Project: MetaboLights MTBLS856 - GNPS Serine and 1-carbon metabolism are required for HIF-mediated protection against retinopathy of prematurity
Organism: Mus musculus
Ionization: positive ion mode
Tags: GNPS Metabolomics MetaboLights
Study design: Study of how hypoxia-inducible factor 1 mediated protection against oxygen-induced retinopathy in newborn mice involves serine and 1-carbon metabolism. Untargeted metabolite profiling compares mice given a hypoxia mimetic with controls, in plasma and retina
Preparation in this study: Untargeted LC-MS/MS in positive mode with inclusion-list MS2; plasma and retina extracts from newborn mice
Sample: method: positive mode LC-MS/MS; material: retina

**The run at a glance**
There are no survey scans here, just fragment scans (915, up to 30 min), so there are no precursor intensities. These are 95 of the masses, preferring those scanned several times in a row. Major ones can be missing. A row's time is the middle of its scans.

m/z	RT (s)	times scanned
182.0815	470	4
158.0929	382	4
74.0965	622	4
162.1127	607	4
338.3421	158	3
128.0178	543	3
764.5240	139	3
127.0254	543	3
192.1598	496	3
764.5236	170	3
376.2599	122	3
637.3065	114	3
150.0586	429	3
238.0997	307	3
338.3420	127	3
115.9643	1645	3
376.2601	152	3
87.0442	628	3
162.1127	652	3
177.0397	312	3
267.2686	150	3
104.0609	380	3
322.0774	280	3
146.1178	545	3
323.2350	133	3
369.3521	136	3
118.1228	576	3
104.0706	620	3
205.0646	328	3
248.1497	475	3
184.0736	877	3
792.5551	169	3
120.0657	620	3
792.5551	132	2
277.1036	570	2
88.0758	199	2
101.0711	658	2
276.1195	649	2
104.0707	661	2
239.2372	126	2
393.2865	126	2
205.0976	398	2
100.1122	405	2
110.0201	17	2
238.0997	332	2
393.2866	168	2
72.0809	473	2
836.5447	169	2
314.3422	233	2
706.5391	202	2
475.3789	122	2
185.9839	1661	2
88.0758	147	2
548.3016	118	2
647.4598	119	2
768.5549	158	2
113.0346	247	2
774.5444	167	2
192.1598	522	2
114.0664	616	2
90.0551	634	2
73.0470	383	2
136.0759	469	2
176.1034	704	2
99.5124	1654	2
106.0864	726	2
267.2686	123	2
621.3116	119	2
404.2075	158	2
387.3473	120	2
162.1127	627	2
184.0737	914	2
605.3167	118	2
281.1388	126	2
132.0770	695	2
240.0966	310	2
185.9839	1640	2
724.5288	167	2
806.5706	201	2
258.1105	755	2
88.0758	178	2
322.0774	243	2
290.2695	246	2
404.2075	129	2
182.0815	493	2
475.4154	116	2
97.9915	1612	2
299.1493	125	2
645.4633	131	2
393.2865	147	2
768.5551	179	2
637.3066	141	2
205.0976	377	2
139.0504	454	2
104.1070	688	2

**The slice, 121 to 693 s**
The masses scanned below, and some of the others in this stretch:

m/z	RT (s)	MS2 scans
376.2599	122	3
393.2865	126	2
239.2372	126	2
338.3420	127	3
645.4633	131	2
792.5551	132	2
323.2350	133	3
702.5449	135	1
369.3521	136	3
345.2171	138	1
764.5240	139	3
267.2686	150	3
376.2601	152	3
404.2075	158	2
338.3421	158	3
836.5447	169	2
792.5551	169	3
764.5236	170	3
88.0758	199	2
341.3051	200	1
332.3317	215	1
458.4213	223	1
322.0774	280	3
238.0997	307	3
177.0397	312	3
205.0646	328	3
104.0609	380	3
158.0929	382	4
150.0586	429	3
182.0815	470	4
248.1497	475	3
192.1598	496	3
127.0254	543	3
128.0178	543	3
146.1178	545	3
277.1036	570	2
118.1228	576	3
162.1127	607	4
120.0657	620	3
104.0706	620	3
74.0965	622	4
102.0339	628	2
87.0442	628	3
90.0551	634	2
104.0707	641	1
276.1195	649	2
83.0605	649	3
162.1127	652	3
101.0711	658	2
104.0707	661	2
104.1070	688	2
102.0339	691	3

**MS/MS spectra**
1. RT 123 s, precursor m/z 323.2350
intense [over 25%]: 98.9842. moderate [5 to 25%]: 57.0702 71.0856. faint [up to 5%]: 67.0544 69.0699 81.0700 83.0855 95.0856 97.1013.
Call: Likely formula C16H35O4P ([M+H]+, ion C16H36O4P+).
Peak formulas, by exact mass:
- 57.0702 C4H9+
- 71.0856 C5H11+
- 98.9842 H4O4P+

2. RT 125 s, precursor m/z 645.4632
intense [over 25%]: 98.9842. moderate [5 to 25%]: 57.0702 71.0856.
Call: Elutes with scan 1, and the two masses fit one molecule, C16H35O4P, as [M+H]+ there and [2M+H]+ here. That would make the ion C32H71O8P2+.
Peak formulas, by exact mass:
- 57.0702 C4H9+
- 71.0856 C5H11+
- 98.9842 H4O4P+

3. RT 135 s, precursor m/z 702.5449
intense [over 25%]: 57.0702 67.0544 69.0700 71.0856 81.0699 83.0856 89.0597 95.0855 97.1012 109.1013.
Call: The ion is C39H77NO7P+.
Peak formulas, by exact mass:
- 57.0702 C4H9+
- 67.0544 C5H7+
- 69.0700 C5H9+
- 71.0856 C5H11+
- 81.0699 C6H9+
- 83.0856 C6H11+
- 95.0855 C7H11+
- 97.1012 C7H13+
- 109.1013 C8H13+

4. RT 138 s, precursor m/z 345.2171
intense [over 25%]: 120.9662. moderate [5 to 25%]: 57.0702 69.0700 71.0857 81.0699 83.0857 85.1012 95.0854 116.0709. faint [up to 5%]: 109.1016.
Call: This mass peaks at the same time as that of scan 1, and together they fit one molecule, C16H35O4P, as [M+H]+ there and [M+Na]+ here. So this ion is probably C16H35NaO4P+.

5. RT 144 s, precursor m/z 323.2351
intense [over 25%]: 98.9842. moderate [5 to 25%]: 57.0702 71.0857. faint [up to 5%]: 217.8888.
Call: Likely formula C16H35O4P ([M+H]+, ion C16H36O4P+). Likely class: Organic phosphoric acids and derivatives.
Peak formulas, by exact mass:
- 57.0702 C4H9+
- 71.0857 C5H11+
- 98.9842 H4O4P+

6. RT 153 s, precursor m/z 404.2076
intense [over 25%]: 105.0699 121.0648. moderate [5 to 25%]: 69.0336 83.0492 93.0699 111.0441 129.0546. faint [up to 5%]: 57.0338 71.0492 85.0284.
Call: Likely formula C22H26O6 ([M+NH4]+, ion C22H30NO6+).
Structure candidates for C22H26O6 [M+NH4]+, most likely first:
- Cc1ccc(C2OC3COC(c4ccc(C)cc4)OC3C(C(O)CO)O2)cc1: 47%
- Cc1ccc(C2OCC(C(O)C(O)C3COC(c4ccc(C)cc4)O3)O2)cc1: 9%
- Cc1ccccc1C1OC2COC(c3ccccc3C)OC2C(C(O)CO)O1: 4%
- Cc1ccc(C2OCC(C3OC(c4ccc(C)cc4)OC3C(O)CO)O2)cc1: 3%
- none of these: 37%
Peak formulas, by exact mass:
- 69.0336 C4H5O+
- 83.0492 C5H7O+
- 85.0284 C4H5O2+
- 93.0699 C7H9+
- 105.0699 C8H9+
- 111.0441 C6H7O2+
- 121.0648 C8H9O+
- 129.0546 C6H9O3+

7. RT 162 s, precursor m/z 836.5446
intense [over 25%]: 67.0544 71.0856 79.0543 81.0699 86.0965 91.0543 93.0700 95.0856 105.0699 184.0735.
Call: Likely formula C46H78NO10P ([M+H]+, ion C46H79NO10P+). Likely class: Glycerophospholipids.
Peak formulas, by exact mass:
- 67.0544 C5H7+
- 71.0856 C5H11+
- 79.0543 C6H7+
- 81.0699 C6H9+
- 86.0965 C5H12N+
- 91.0543 C7H7+
- 93.0700 C7H9+
- 95.0856 C7H11+
- 105.0699 C8H9+
- 184.0735 C5H15NO4P+

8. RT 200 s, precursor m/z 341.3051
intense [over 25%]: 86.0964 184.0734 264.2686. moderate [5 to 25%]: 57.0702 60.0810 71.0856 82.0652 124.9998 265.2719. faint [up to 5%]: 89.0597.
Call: Small ions: 86.0964 C5H12N+, 82.0652 C5H8N+, 71.0856 C5H11+, 60.0810 C3H10N+, 57.0702 C4H9+. No confident formula. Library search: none.

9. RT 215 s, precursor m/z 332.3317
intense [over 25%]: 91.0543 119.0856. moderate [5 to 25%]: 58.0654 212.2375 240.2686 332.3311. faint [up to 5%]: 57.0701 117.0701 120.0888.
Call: Tentative composition C23H42N+.
Peak formulas, by exact mass:
- 58.0654 C3H8N+
- 91.0543 C7H7+
- 119.0856 C9H11+
- 212.2375 C14H30N+
- 240.2686 C16H34N+ (C7H8 lost)
- 332.3311 precursor

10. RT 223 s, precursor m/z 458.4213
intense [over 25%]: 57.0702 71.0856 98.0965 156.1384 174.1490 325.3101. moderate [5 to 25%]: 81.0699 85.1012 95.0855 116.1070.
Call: The ion is C27H56NO4+.
Structure candidates for C27H55NO4 [M+H]+, most likely first:
- CCCCCCCCCCCCCCCCCC(=O)OC(C)CN(CC(C)O)CC(C)O (in silico): 12%
- none of these: 88%
Peak formulas, by exact mass:
- 57.0702 C4H9+
- 71.0856 C5H11+
- 81.0699 C6H9+
- 85.1012 C6H13+
- 95.0855 C7H11+
- 98.0965 C6H12N+
- 116.1070 C6H14NO+
- 156.1384 C9H18NO+
- 174.1490 C9H20NO2+
- 325.3101 C21H41O2+

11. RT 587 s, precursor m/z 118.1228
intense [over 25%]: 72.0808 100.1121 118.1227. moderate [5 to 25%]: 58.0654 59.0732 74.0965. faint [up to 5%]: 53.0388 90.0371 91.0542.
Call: Likely N,N-Diethylethanolamine, CCN(CC)CCO (C6H15NO, [M+H]+).
Structure candidates for C6H15NO [M+H]+, most likely first:
- N,N-Diethylethanolamine, CCN(CC)CCO: 80%
- none of these: 20%
Peak formulas, by exact mass:
- 58.0654 C3H8N+ (C3H8O lost)
- 72.0808 C4H10N+ (C2H6O lost)
- 74.0965 C4H12N+ (C2H4O lost)
- 100.1121 C6H14N+ (H2O lost)
- 118.1227 precursor

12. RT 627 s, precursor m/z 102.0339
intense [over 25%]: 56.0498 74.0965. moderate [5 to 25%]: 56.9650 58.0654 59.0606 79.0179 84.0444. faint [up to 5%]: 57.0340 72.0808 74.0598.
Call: No confident formula. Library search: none.

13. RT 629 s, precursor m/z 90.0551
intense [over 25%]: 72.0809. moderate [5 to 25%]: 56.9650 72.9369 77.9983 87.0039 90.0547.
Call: Tentative composition C3H8NO2+. Much of the strong signal is not assigned to this ion.

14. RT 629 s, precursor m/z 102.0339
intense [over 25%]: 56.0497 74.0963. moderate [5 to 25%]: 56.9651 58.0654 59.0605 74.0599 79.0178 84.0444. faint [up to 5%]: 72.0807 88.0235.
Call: No confident formula. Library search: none.

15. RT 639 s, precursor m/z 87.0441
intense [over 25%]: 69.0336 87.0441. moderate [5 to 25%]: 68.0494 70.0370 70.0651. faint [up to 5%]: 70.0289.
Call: Likely formula C4H6O2 ([M+H]+, ion C4H7O2+). A better scan would help confirm this.
Structure candidates for C4H6O2 [M+H]+, most likely first:
- Crotonic acid, CC=CC(=O)O: 10%
- gamma-Butyrolactone, O=C1CCCO1: 5%
- beta-Butyrolactone, CC1CC(=O)O1: 5%
- Cyclopropane carboxylic acid, O=C(O)C1CC1: 3%
- none of these: 77%
Peak formulas, by exact mass:
- 69.0336 C4H5O+ (H2O lost)
- 87.0441 precursor

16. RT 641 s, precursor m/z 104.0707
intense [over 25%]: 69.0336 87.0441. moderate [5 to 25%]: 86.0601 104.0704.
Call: Likely gamma-Aminobutyric acid, NCCCC(=O)O (C4H9NO2, [M+H]+).
Structure candidates for C4H9NO2 [M+H]+, most likely first:
- gamma-Aminobutyric acid, NCCCC(=O)O: 75%
- none of these: 25%
Peak formulas, by exact mass:
- 69.0336 C4H5O+ (H2O + NH3 lost)
- 86.0601 C4H8NO+ (H2O lost)
- 87.0441 C4H7O2+ (NH3 lost)
- 104.0704 precursor

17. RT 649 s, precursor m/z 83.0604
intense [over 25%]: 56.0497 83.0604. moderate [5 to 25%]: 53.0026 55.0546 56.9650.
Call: [M+H]+ of C4H6N2; best candidate, uncertain: Fomepizole, Cc1cn[nH]c1.
Structure candidates for C4H6N2 [M+H]+, most likely first:
- Fomepizole, Cc1cn[nH]c1: 69%
- 4-methylimidazole, Cc1cnc[nH]1: 5%
- none of these: 26%
Peak formulas, by exact mass:
- 56.0497 C3H6N+ (HCN lost)
- 83.0604 precursor

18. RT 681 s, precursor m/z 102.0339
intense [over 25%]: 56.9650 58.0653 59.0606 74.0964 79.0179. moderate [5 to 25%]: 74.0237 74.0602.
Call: No confident formula. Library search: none.

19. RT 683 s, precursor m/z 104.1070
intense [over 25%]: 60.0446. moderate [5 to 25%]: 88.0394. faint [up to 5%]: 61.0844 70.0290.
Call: Tentative composition C5H14NO+.
Structure candidates for C5H14NO [M]+, most likely first:
- Choline, C[N+](C)(C)CCO: 24%
- none of these: 76%
Peak formulas, by exact mass:
- 60.0446 C2H6NO+ (C3H8 lost)

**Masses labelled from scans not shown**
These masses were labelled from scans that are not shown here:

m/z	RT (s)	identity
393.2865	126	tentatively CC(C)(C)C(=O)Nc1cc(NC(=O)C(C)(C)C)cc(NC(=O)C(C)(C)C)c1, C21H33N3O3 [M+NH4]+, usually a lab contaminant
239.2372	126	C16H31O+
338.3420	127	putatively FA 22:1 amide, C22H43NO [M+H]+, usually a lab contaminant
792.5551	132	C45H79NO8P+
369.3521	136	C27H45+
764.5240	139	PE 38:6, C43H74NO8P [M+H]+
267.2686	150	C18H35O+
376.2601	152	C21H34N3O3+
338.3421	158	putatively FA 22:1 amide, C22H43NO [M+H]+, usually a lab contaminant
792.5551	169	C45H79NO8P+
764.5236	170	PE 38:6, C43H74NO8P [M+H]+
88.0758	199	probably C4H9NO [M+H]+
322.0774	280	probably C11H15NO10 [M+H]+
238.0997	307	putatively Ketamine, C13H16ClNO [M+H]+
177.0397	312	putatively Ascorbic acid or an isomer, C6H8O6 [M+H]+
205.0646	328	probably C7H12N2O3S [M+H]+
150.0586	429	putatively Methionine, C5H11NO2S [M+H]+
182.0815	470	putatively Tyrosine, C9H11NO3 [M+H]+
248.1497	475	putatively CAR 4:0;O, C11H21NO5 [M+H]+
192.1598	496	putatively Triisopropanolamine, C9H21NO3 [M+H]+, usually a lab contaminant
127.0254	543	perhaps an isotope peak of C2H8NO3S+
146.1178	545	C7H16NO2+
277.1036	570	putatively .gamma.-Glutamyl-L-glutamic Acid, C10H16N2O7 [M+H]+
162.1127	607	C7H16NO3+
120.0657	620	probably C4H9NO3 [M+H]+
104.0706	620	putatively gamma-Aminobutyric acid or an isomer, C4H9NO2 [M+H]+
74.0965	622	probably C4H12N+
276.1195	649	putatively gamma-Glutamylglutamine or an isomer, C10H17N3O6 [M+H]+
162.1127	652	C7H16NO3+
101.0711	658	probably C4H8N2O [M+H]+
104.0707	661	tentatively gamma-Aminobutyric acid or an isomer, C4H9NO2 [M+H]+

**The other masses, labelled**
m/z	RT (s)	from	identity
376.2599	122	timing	probably [M+H]+ of the molecule that gives 393.2865 (C21H33N3O3), usually a lab contaminant
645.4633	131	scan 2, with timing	probably [2M+H]+ of the molecule that gives 323.2350 (C16H35O4P)
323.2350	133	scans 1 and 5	probably C16H35O4P [M+H]+
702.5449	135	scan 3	C39H77NO7P+
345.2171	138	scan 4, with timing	probably [M+Na]+ of the molecule that gives 323.2350 (C16H35O4P)
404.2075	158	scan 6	probably C22H26O6 [M+NH4]+
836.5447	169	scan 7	probably C46H78NO10P [M+H]+
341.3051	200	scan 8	unlabelled
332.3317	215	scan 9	tentatively C23H42N+
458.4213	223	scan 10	C27H56NO4+
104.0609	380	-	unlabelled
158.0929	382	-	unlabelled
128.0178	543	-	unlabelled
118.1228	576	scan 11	likely N,N-Diethylethanolamine, C6H15NO [M+H]+, usually a lab contaminant
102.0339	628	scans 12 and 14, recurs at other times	unlabelled (perhaps background, or a peak's tail)
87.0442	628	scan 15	probably C4H6O2 [M+H]+
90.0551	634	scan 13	tentatively C3H8NO2+ (the spectrum may be mixed)
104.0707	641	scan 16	likely gamma-Aminobutyric acid, C4H9NO2 [M+H]+
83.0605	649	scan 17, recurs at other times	tentatively Fomepizole, C4H6N2 [M+H]+ (perhaps background, or a peak's tail)
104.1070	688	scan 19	tentatively C5H14NO+
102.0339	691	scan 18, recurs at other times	unlabelled (perhaps background, or a peak's tail)

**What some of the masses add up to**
- At 126 s, 2 masses probably come from one molecule, tentatively CC(C)(C)C(=O)Nc1cc(NC(=O)C(C)(C)C)cc(NC(=O)C(C)(C)C)c1 (C21H33N3O3), usually a lab contaminant: 393.2865 [M+NH4]+ and 376.2599 [M+H]+.
- At 133 s, 3 masses probably come from one molecule, C16H35O4P: 323.2350 [M+H]+, 345.2171 [M+Na]+ and 645.4633 [2M+H]+.